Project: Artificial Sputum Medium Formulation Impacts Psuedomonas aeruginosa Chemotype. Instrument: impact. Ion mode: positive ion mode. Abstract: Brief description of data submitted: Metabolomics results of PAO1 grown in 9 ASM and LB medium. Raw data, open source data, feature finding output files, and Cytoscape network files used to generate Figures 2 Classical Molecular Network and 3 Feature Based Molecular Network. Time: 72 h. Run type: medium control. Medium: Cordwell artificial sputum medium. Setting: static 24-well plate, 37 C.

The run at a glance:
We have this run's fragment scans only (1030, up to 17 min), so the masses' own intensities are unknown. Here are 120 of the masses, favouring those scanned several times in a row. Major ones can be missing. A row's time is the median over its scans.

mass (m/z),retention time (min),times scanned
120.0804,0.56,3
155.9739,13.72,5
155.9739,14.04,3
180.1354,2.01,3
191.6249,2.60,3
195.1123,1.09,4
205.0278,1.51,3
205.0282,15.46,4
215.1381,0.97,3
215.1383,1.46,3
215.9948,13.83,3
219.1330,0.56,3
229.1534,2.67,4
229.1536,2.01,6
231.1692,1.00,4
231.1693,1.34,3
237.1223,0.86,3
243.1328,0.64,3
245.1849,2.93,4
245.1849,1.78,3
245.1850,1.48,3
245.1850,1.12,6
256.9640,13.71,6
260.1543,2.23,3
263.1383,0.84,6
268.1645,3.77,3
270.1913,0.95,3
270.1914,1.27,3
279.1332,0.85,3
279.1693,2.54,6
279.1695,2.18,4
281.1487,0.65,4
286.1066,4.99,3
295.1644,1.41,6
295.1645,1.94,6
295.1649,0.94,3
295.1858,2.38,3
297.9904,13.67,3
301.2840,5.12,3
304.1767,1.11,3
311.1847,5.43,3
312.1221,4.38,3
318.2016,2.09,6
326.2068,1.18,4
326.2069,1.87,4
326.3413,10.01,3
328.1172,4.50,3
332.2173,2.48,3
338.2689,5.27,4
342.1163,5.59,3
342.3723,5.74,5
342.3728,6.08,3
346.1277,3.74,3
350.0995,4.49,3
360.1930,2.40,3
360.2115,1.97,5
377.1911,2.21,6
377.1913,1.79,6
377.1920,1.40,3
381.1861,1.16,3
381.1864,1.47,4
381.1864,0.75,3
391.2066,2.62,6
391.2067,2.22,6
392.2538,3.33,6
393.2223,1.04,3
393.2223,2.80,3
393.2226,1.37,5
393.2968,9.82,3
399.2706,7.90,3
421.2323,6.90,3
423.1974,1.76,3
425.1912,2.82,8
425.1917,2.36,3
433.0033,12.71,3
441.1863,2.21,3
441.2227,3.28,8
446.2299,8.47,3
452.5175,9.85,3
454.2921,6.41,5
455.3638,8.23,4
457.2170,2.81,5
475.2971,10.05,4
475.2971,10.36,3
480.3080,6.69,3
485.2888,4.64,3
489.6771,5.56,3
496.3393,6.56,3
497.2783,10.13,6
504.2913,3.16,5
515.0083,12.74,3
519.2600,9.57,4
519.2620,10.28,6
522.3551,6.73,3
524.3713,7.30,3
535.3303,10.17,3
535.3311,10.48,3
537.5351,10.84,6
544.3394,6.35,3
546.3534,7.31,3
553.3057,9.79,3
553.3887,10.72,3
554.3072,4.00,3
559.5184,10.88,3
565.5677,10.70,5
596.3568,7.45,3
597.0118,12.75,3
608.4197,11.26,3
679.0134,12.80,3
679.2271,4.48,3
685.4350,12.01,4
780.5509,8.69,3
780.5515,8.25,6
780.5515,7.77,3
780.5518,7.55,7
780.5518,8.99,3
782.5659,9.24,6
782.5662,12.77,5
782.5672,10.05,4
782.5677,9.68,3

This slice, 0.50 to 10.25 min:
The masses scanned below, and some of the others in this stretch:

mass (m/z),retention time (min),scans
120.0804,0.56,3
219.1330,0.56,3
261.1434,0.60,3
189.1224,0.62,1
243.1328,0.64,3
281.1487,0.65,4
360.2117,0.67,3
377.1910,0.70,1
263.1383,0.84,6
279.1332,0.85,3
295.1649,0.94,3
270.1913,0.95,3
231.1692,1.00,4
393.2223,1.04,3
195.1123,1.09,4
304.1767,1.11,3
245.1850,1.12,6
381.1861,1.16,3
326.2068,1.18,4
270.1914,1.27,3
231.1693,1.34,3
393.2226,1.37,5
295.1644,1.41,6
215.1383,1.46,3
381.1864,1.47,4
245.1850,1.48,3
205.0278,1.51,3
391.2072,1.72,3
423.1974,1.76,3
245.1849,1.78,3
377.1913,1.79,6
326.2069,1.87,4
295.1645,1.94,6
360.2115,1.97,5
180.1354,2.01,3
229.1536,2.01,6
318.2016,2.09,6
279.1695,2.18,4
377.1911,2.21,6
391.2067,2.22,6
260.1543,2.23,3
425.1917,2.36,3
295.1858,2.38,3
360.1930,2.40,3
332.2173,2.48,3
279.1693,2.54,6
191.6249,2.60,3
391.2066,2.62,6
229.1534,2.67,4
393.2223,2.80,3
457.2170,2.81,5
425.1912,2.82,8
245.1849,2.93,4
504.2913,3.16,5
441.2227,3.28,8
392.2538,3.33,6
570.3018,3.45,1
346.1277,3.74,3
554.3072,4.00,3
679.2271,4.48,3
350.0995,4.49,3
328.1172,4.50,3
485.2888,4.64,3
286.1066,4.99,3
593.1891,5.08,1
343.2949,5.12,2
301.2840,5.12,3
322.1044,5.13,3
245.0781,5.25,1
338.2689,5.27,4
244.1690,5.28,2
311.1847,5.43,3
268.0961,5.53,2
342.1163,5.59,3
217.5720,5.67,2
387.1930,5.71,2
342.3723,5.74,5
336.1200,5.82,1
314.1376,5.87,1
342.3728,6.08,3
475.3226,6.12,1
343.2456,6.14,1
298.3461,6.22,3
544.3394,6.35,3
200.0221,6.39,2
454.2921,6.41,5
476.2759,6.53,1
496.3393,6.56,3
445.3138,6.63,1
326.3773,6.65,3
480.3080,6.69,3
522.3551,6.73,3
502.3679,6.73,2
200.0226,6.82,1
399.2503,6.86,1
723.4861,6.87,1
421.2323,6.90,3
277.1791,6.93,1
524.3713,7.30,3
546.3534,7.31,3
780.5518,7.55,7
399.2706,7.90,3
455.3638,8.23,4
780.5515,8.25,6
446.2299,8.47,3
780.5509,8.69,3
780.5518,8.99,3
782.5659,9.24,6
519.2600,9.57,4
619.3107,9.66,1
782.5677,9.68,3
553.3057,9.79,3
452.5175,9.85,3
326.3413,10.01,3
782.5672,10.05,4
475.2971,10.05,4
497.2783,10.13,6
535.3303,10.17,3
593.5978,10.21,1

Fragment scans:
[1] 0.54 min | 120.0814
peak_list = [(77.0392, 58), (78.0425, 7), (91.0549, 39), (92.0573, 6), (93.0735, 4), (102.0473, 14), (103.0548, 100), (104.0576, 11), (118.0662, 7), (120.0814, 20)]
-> The ion is C8H10N+.
Annotated peaks:
77.0392 C6H5+
91.0549 C7H7+
102.0473 C8H6+•
103.0548 C8H7+
120.0814 precursor

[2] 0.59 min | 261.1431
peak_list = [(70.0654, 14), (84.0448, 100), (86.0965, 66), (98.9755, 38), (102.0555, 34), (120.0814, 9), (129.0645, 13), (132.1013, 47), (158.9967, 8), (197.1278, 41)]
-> C11H21N2O5+; most likely C11H20N2O5 as [M+H]+. No structure assigned. Likely class: Carboxylic acids and derivatives.
Chance of each structure for C11H20N2O5 [M+H]+:
50% Glu-Leu, CC(C)CC(NC(=O)C(N)CCC(=O)O)C(=O)O
4% glutamylisoleucine, CCC(C)C(NC(=O)C(N)CCC(=O)O)C(=O)O
46% something else
Annotated peaks:
70.0654 C4H8N+
84.0448 C4H6NO+
86.0965 C5H12N+
102.0555 C4H8NO2+
120.0814 C8H10N+
129.0645 C5H9N2O2+
132.1013 C6H14NO2+
197.1278 C10H17N2O2+

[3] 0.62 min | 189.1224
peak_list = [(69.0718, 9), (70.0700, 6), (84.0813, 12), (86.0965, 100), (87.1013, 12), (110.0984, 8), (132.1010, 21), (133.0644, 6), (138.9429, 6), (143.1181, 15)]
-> C8H17N2O3+; most likely C8H16N2O3 as [M+H]+. No structure assigned. Likely class: Carboxylic acids and derivatives.
Chance of each structure for C8H16N2O3 [M+H]+:
13% Gly-Leu, CC(C)CC(NC(=O)CN)C(=O)O
10% Gly-Ile, CCC(C)C(NC(=O)CN)C(=O)O
4% 3-methyl-2-(methylcarbamoylamino)pentanoic acid, CCC(C)C(NC(=O)NC)C(=O)O
73% something else
Annotated peaks:
84.0813 C5H10N+
86.0965 C5H12N+
132.1010 C6H14NO2+
143.1181 C7H15N2O+

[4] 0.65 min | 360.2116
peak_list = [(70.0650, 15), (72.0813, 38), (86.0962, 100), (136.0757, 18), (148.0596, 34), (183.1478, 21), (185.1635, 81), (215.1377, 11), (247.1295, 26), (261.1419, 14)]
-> C16H30N3O6+; most likely C16H29N3O6 as [M+H]+. No structure assigned.
Annotated peaks:
70.0650 C4H8N+
72.0813 C4H10N+
86.0962 C5H12N+
136.0757 C8H10NO+
148.0596 C5H10NO4+
183.1478 C10H19N2O+
185.1635 C10H21N2O+
215.1377 C10H19N2O3+
247.1295 C10H19N2O5+

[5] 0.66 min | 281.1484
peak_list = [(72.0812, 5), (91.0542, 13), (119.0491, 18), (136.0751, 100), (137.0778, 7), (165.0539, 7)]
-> Putatively Tyrosyl-Valine (C14H20N2O4, [M+H]+): c1(CC(N)C(=O)NC(C(=O)O)C(C)C)ccc(O)cc1. Belongs to Carboxylic acids and derivatives.
Annotated peaks:
72.0812 C4H10N+ valine immonium
91.0542 C7H7+ benzyl/tropylium
119.0491 C8H7O+
136.0751 C8H10NO+ tyrosine immonium
165.0539 C9H9O3+

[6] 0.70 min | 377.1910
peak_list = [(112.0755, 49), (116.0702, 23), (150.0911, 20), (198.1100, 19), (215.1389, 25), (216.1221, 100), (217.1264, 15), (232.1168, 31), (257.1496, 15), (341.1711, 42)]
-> C16H29N2O8+; most likely C16H28N2O8 as [M+H]+. No structure assigned. Likely class: Carboxylic acids and derivatives.
Annotated peaks:
112.0755 C6H10NO+
116.0702 C5H10NO2+
150.0911 C9H12NO+
215.1389 C10H19N2O3+
216.1221 C10H18NO4+
232.1168 C10H18NO5+
257.1496 C12H21N2O4+
341.1711 C16H25N2O6+

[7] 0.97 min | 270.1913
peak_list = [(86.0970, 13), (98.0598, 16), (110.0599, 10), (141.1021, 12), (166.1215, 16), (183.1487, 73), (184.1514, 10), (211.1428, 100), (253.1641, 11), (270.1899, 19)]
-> C12H24N5O2+; most likely C12H23N5O2 as [M+H]+. No structure assigned. Likely class: Carboxylic acids and derivatives.
Chance of each structure for C12H23N5O2 [M+H]+:
44% cyclo(L-Leu-Arg), CC(C)CC1NC(=O)C(CCCNC(=N)N)NC1=O
7% CCC(C)C1NC(=O)C(CCCNC(=N)N)NC1=O (in silico)
49% something else
Annotated peaks:
86.0970 C5H12N+
98.0598 C5H8NO+
110.0599 C6H8NO+
141.1021 C7H13N2O+
166.1215 C10H16NO+
183.1487 C10H19N2O+
211.1428 C11H19N2O2+
253.1641 C12H21N4O2+
270.1899 precursor

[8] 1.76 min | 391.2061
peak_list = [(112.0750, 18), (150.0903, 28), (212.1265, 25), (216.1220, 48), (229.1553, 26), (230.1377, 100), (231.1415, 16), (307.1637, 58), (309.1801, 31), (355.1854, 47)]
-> C17H31N2O8+; most likely C17H30N2O8 as [M+H]+. No structure assigned. Likely class: Carboxylic acids and derivatives.
Chance of each structure for C17H30N2O8 [M+H]+:
12% CC(C)CC(NCC(=O)C(O)C(O)C(O)CO)C(=O)N1CCCC1C(=O)O (in silico)
4% CCC(C)C(NCC(=O)C(O)C(O)C(O)CO)C(=O)N1CCCC1C(=O)O (in silico)
84% something else
Annotated peaks:
112.0750 C6H10NO+
150.0903 C9H12NO+
212.1265 C11H18NO3+
216.1220 C10H18NO4+
229.1553 C11H21N2O3+
230.1377 C11H20NO4+
307.1637 C16H23N2O4+
309.1801 C16H25N2O4+
355.1854 C17H27N2O6+

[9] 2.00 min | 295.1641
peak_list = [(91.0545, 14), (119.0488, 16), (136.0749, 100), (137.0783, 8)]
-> H-Tyr-Leu-OH, CC(C)CC(NC(=O)C(N)Cc1ccc(O)cc1)C(=O)O or a close isomer (C15H22N2O4, [M+H]+). Likely class: Carboxylic acids and derivatives.
Chance of each structure for C15H22N2O4 [M+H]+:
41% H-Tyr-Leu-OH, CC(C)CC(NC(=O)C(N)Cc1ccc(O)cc1)C(=O)O
9% H-Tyr-Ile-OH, CCC(C)C(NC(=O)C(N)Cc1ccc(O)cc1)C(=O)O
50% something else
Annotated peaks:
91.0545 C7H7+
119.0488 C8H7O+
136.0749 C8H10NO+

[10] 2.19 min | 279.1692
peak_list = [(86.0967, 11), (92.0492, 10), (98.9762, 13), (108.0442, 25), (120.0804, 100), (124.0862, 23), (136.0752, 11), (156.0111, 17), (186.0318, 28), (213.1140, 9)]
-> C15H23N2O3+; most likely C15H22N2O3 as [M+H]+. No structure assigned. Likely class: Carboxylic acids and derivatives.
Chance of each structure for C15H22N2O3 [M+H]+:
6% H-Phe-Leu-OH, CC(C)CC(NC(=O)C(N)Cc1ccccc1)C(=O)O
4% Phenylalanylisoleucine, CCC(C)C(NC(=O)C(N)Cc1ccccc1)C(=O)O
90% something else
Annotated peaks:
86.0967 C5H12N+
92.0492 C6H6N+
108.0442 C6H6NO+
120.0804 C8H10N+
136.0752 C8H10NO+

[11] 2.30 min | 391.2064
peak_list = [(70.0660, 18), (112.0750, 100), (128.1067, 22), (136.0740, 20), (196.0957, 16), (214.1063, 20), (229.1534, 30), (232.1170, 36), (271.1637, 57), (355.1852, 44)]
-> C17H31N2O8+; most likely C17H30N2O8 as [M+H]+. No structure assigned. Likely class: Carboxylic acids and derivatives.
Annotated peaks:
70.0660 C4H8N+
112.0750 C6H10NO+
128.1067 C7H14NO+
196.0957 C10H14NO3+
214.1063 C10H16NO4+
229.1534 C11H21N2O3+
232.1170 C10H18NO5+
271.1637 C13H23N2O4+
355.1852 C17H27N2O6+

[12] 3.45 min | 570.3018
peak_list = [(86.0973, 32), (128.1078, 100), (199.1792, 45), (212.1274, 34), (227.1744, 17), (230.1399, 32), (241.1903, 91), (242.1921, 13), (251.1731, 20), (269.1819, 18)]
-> Low-mass fragments fit 128.1078 C7H14NO+, 86.0973 C5H12N+.

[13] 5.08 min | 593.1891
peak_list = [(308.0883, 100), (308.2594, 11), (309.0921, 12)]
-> Best ion formula, uncertain: C32H30N2NaO8+. Another ion of the same compound would help confirm this.
Annotated peaks:
308.0883 C16H15NNaO4+

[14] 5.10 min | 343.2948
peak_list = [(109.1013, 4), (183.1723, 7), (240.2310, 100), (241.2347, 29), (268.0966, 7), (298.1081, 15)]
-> The ion is C19H39N2O3+. This scan alone may not settle the call.
Annotated peaks:
109.1013 C8H13+
240.2310 C15H30NO+

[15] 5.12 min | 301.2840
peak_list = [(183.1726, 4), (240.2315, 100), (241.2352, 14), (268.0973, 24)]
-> C17H37N2O2+; most likely C17H36N2O2 as [M+H]+. No structure assigned. This scan alone may not settle the call.
Chance of each structure:
28% lauramidopropyl dimethylamine oxide, CCCCCCCCCCCC(=O)NCCC[N+](C)(C)[O-] as [M+H]+
4% 3-(dodecanoylamino)propyl-hydroxy-dimethylazanium, CCCCCCCCCCCC(=O)NCCC[N+](C)(C)O as [M]+
68% something else
Annotated peaks:
183.1726 C12H23O+
240.2315 C15H30NO+

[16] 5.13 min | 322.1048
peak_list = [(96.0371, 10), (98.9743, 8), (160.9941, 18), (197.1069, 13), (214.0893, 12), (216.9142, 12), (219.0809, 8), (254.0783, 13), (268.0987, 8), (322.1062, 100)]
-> Best ion formula, uncertain: C17H17NNaO4+. Another ion of the same compound would help confirm this.

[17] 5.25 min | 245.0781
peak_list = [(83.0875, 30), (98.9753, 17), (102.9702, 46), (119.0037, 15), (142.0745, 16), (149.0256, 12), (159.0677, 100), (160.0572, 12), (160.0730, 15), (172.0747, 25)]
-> The ion is C12H14NaO4+. Another ion of the same compound would help confirm this.

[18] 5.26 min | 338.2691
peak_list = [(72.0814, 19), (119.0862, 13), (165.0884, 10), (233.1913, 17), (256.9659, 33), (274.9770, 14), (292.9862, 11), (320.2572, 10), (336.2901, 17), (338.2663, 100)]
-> Best ion formula, uncertain: C20H36NO3+.

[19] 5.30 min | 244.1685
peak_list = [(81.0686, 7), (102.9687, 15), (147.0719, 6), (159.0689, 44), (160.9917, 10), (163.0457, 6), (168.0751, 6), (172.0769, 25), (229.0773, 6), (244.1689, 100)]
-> The ion is C16H22NO+.

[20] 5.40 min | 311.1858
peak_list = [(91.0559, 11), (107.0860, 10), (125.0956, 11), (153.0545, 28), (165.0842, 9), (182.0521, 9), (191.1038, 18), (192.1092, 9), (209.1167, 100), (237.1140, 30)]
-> C17H27O5+; most likely C17H26O5 as [M+H]+. No structure assigned. This scan alone may not settle the call.
Chance of each structure for C17H26O5 [M+H]+:
19% COCCCOc1cc(CC(C(=O)O)C(C)C)ccc1OC
81% something else
Annotated peaks:
107.0860 C8H11+
125.0956 C8H13O+
153.0545 C8H9O3+
209.1167 C12H17O3+

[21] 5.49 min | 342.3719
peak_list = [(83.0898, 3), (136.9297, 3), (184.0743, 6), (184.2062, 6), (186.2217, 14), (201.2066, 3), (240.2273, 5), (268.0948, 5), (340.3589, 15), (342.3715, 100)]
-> Candidate ion formulas, none certain: C22H48NO+, score 0.45.

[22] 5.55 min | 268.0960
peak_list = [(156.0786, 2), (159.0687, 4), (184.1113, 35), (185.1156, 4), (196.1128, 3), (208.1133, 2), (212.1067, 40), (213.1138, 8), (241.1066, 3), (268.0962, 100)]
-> The ion is C16H14NO3+. This scan alone may not settle the call.
Annotated peaks:
184.1113 C13H14N+
196.1128 C14H14N+
212.1067 C14H14NO+
268.0962 precursor

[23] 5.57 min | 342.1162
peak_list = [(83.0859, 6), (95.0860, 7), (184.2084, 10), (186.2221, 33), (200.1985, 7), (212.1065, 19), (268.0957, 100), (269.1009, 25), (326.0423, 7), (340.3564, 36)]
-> Low-mass fragments fit 95.0860 C7H11+, 83.0859 C6H11+.

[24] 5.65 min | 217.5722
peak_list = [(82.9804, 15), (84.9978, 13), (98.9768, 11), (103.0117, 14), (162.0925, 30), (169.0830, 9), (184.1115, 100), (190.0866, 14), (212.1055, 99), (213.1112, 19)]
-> Not annotated.

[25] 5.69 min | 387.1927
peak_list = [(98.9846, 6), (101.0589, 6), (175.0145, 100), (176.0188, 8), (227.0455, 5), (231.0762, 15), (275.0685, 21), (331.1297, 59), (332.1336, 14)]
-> Best ion formula, uncertain: C19H32O6P+.
Chance of each structure for C19H31O6P [M+H]+:
18% CC(C)(C)c1ccc(OP2(=O)OCC(CO)(CO)CO2)c(C(C)(C)C)c1 (in silico)
82% something else
Annotated peaks:
98.9846 H4O4P+
101.0589 C5H9O2+
175.0145 C6H8O4P+
227.0455 C10H12O4P+
231.0762 C10H16O4P+
275.0685 C11H16O6P+
331.1297 C15H24O6P+

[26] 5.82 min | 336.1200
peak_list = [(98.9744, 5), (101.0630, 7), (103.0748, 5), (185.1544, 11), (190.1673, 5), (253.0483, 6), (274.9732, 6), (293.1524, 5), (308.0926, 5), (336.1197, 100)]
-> Best ion formula, uncertain: C18H19NNaO4+. This scan alone may not settle the call.

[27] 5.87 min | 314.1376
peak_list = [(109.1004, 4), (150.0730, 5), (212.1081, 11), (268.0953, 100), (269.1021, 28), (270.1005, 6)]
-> Tentatively Coumarin 314, CCOC(=O)c1cc2cc3c4c(c2oc1=O)CCCN4CCC3 (C18H19NO4, [M+H]+). This scan alone may not settle the call.
Chance of each structure for C18H19NO4 [M+H]+:
54% Coumarin 314, CCOC(=O)c1cc2cc3c4c(c2oc1=O)CCCN4CCC3
46% something else
Annotated peaks:
109.1004 C8H13+
268.0953 C16H14NO3+
269.1021 C16H15NO3+•

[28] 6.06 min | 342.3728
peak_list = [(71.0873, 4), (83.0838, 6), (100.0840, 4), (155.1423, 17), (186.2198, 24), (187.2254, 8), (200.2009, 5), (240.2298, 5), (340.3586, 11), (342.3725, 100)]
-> Best ion formula, uncertain: C22H48NO+.

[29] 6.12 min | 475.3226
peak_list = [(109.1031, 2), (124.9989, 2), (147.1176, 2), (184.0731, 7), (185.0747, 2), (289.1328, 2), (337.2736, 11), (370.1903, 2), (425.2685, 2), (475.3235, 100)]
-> Low-mass fragments fit 147.1176 C11H15+.

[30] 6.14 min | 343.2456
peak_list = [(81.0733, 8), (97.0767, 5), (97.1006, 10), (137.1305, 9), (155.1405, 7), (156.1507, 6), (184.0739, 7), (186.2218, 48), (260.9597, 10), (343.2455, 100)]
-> Low-mass fragments fit 97.1006 C7H13+, 97.0767 C5H9N2+.

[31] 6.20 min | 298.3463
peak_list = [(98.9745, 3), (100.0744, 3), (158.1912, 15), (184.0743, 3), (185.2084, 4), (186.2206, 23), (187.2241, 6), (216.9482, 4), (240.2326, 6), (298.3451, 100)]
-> The ion is C20H44N+.

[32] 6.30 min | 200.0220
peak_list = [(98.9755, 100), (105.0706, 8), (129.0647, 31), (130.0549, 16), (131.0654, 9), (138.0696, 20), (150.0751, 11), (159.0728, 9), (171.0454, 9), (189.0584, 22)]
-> Likely inorganic or metal-containing ion. This scan alone may not settle the call.

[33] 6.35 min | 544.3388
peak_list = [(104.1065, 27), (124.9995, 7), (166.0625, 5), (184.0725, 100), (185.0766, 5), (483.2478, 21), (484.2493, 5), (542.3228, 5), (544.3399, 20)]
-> Likely the lipid LPC 20:4 (C28H50NO7P, [M+H]+).
Annotated peaks:
104.1065 C5H14NO+
124.9995 C2H6O4P+
166.0625 C5H13NO3P+
184.0725 C5H15NO4P+
544.3399 precursor

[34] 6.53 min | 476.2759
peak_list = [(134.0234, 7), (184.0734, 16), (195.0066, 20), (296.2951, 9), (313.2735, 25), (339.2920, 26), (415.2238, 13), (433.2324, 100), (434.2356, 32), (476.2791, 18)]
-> A weak lead: LPE 16:0, C21H44NO7P, [M+Na]+.
Annotated peaks:
134.0234 C7H4NO2+
296.2951 C19H38NO+
313.2735 C19H37O3+
415.2238 C19H37NaO6P+
433.2324 C19H39NaO7P+
476.2791 precursor

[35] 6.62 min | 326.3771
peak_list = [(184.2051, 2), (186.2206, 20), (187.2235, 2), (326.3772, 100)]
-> [M]+ of C22H48N; probably Didecyl-dimethylammonium, CCCCCCCCCC[N+](C)(C)CCCCCCCCCC or a near isomer. Likely class: Organonitrogen compounds.
Annotated peaks:
184.2051 C12H26N+
186.2206 C12H28N+
326.3772 precursor

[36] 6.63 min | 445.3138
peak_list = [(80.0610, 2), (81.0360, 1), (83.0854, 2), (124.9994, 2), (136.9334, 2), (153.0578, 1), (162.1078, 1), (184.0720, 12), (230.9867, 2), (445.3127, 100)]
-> Low-mass fragments fit 83.0854 C6H11+.

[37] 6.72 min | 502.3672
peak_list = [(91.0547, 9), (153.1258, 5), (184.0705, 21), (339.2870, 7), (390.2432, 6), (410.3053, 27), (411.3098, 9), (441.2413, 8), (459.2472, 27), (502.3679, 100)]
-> Low-mass fragments fit 91.0547 C7H7+.

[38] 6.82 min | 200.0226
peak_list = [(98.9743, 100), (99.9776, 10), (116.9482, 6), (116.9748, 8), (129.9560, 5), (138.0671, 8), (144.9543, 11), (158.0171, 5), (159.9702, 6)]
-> Likely inorganic or metal-containing ion.

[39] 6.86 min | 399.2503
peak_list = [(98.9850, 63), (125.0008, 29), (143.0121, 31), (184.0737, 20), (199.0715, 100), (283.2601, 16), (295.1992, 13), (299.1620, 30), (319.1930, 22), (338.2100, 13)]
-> Tentatively Tri(butoxyethyl)phosphate, CCCCOCCOP(=O)(OCCOCCCC)OCCOCCCC (C18H39O7P, [M+H]+). Likely class: Organic phosphoric acids and derivatives.
Chance of each structure for C18H39O7P [M+H]+:
60% Tri(butoxyethyl)phosphate, CCCCOCCOP(=O)(OCCOCCCC)OCCOCCCC
6% tris[1-(2-methylpropoxy)ethyl] phosphate, CC(C)COC(C)OP(=O)(OC(C)OCC(C)C)OC(C)OCC(C)C
34% something else
Annotated peaks:
98.9850 H4O4P+
199.0715 C6H16O5P+
299.1620 C12H28O6P+

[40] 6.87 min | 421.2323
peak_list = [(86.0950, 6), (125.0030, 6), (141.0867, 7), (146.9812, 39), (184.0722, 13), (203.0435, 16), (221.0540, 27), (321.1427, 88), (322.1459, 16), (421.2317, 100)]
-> Appears at about the same time as scan 39, and the two masses fit one molecule, C18H39O7P, as [M+H]+ there and [M+Na]+ here. Tentatively Tri(butoxyethyl)phosphate, CCCCOCCOP(=O)(OCCOCCCC)OCCOCCCC (C18H39O7P, [M+Na]+). Likely class: Organic phosphoric acids and derivatives.
Chance of each structure for C18H39O7P [M+Na]+:
65% Tri(butoxyethyl)phosphate, CCCCOCCOP(=O)(OCCOCCCC)OCCOCCCC
35% something else
Annotated peaks:
146.9812 C2H5NaO4P+
203.0435 C6H13NaO4P+
221.0540 C6H15NaO5P+
321.1427 C12H27NaO6P+

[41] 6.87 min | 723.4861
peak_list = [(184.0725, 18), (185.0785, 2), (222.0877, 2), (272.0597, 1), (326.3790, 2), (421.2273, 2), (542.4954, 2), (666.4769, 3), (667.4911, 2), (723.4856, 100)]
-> Unknown.

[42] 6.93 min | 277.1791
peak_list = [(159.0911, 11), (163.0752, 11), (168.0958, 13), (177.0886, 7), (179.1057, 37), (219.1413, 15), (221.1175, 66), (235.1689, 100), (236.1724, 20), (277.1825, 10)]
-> C17H25O3+; most likely C17H24O3 as [M+H]+. No structure assigned.
Annotated peaks:
163.0752 C10H11O2+
179.1057 C11H15O2+
221.1175 C13H17O3+
235.1689 C15H23O2+

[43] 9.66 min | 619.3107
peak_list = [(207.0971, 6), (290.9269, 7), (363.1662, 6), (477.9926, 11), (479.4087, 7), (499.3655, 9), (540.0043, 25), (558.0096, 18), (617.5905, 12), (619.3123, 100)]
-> Unassigned.

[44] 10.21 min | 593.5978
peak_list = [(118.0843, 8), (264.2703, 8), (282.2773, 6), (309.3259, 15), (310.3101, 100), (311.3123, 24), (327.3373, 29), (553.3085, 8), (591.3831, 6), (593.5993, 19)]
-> Candidate ion formulas, none certain: C38H77N2O2+, score 0.48.

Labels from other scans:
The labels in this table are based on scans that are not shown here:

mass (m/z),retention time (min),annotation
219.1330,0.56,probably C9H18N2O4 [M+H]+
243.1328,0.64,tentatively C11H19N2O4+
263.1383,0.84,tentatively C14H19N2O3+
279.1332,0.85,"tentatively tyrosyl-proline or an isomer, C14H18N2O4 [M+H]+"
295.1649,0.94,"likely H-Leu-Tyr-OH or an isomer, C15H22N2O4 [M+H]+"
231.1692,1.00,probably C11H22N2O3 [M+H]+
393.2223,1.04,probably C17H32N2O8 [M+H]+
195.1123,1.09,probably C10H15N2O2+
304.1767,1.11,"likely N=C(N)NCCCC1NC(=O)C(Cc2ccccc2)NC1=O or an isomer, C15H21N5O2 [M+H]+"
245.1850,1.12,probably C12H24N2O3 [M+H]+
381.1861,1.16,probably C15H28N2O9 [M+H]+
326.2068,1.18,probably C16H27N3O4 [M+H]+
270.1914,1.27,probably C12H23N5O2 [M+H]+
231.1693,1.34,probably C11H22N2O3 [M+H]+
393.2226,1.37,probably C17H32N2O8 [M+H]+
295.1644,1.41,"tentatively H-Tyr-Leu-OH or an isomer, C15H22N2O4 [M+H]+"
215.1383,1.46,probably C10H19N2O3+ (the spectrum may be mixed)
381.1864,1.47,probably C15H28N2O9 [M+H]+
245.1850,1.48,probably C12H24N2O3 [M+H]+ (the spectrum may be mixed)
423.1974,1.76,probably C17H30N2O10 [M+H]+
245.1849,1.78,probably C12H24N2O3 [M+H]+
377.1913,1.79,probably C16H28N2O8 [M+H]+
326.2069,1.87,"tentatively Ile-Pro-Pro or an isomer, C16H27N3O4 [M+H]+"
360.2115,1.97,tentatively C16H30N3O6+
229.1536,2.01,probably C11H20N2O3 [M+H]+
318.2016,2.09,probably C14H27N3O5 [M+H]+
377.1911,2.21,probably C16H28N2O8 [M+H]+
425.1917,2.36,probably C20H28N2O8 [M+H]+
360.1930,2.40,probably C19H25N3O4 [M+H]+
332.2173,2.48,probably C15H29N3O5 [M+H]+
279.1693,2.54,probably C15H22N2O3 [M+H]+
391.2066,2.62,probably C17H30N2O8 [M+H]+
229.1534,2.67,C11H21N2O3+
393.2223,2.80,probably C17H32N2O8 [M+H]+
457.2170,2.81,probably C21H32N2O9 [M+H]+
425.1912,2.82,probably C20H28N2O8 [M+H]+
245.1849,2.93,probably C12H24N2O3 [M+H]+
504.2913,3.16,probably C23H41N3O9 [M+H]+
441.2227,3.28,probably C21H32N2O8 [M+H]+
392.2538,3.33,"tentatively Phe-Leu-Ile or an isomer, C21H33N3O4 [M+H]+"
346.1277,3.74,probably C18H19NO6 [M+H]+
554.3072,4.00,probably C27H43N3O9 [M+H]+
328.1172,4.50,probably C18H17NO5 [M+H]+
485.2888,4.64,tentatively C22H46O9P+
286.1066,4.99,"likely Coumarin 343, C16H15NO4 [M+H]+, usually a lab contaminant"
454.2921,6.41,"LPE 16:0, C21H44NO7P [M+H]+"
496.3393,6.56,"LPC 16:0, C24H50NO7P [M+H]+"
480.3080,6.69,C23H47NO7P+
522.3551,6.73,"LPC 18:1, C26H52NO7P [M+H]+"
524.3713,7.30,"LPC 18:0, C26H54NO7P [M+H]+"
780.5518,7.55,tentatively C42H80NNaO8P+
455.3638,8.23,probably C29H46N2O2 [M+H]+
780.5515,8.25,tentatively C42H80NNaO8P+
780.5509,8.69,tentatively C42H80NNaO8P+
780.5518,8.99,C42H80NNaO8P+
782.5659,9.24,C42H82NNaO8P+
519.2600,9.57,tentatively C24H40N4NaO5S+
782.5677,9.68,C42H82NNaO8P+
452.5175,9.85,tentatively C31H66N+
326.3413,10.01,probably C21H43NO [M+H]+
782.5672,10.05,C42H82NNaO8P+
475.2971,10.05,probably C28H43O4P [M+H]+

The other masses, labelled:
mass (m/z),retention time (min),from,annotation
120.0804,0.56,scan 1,C8H10N+
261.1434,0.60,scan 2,probably C11H20N2O5 [M+H]+
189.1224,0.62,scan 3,probably C8H16N2O3 [M+H]+
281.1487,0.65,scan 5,"putatively Tyrosyl-Valine, C14H20N2O4 [M+H]+"
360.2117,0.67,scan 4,probably C16H29N3O6 [M+H]+
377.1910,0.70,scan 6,probably C16H28N2O8 [M+H]+
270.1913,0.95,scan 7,probably C12H23N5O2 [M+H]+
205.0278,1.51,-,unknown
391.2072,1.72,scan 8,probably C17H30N2O8 [M+H]+
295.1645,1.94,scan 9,"H-Tyr-Leu-OH or an isomer, C15H22N2O4 [M+H]+"
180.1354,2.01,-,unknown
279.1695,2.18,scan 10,probably C15H22N2O3 [M+H]+
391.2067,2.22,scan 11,probably C17H30N2O8 [M+H]+
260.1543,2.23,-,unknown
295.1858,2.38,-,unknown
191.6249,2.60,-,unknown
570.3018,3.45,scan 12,unknown
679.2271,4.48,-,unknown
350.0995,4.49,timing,probably [M+Na]+ of the molecule that gives 328.1172 (C18H17NO5)
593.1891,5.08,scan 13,tentatively C32H30N2NaO8+
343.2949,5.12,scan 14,probably C19H39N2O3+
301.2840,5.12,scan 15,probably C17H36N2O2 [M+H]+
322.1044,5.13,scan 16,tentatively C17H17NNaO4+
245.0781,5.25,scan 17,probably C12H14NaO4+
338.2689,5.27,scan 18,tentatively C20H36NO3+
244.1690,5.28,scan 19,probably C16H22NO+
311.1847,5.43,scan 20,probably C17H26O5 [M+H]+
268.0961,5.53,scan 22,probably C16H14NO3+
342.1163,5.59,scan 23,unknown
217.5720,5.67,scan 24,unknown
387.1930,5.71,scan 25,tentatively C19H32O6P+
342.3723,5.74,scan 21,unknown
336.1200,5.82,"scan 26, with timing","probably [M+Na]+ of the molecule that gives 314.1376 (tentatively Coumarin 314), usually a lab contaminant"
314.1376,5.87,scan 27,"tentatively Coumarin 314, C18H19NO4 [M+H]+, usually a lab contaminant"
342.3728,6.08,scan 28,tentatively C22H48NO+
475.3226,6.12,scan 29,unknown
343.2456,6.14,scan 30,unknown
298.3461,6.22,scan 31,probably C20H44N+
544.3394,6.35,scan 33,"likely LPC 20:4, C28H50NO7P [M+H]+"
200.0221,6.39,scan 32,probably an inorganic or metal-containing ion
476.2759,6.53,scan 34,"tentatively LPE 16:0, C21H44NO7P [M+Na]+"
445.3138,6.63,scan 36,unknown
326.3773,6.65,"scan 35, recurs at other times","likely Didecyl-dimethylammonium or an isomer, C22H48N [M]+, usually a lab contaminant (perhaps background, or a peak's tail)"
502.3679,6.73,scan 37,unknown
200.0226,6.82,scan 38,probably an inorganic or metal-containing ion
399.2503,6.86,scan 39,"tentatively Tri(butoxyethyl)phosphate, C18H39O7P [M+H]+, usually a lab contaminant"
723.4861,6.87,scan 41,unknown
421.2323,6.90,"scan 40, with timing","probably [M+Na]+ of the molecule that gives 399.2503 (tentatively Tri(butoxyethyl)phosphate), usually a lab contaminant"
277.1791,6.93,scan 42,probably C17H24O3 [M+H]+
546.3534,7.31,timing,probably [M+Na]+ of the molecule that gives 524.3713 (LPC 18:0)
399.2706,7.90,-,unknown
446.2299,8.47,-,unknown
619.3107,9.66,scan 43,unknown
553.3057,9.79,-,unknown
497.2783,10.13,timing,probably [M+Na]+ of the molecule that gives 475.2971 (C28H43O4P)
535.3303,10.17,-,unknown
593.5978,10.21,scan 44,unknown

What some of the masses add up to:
- At 4.50 min, 2 masses probably come from one molecule, C18H17NO5: 328.1172 [M+H]+ and 350.0995 [M+Na]+.
- At 5.87 min, 2 masses probably come from one molecule, tentatively Coumarin 314 (C18H19NO4), usually a lab contaminant: 314.1376 [M+H]+ and 336.1200 [M+Na]+.
- At 6.86 min, 2 masses probably come from one molecule, tentatively Tri(butoxyethyl)phosphate (C18H39O7P), usually a lab contaminant: 399.2503 [M+H]+ and 421.2323 [M+Na]+.
- At 7.30 min, 2 masses probably come from one molecule, LPC 18:0 (C26H54NO7P): 524.3713 [M+H]+ and 546.3534 [M+Na]+.
- At 10.05 min, 2 masses probably come from one molecule, C28H43O4P: 475.2971 [M+H]+ and 497.2783 [M+Na]+.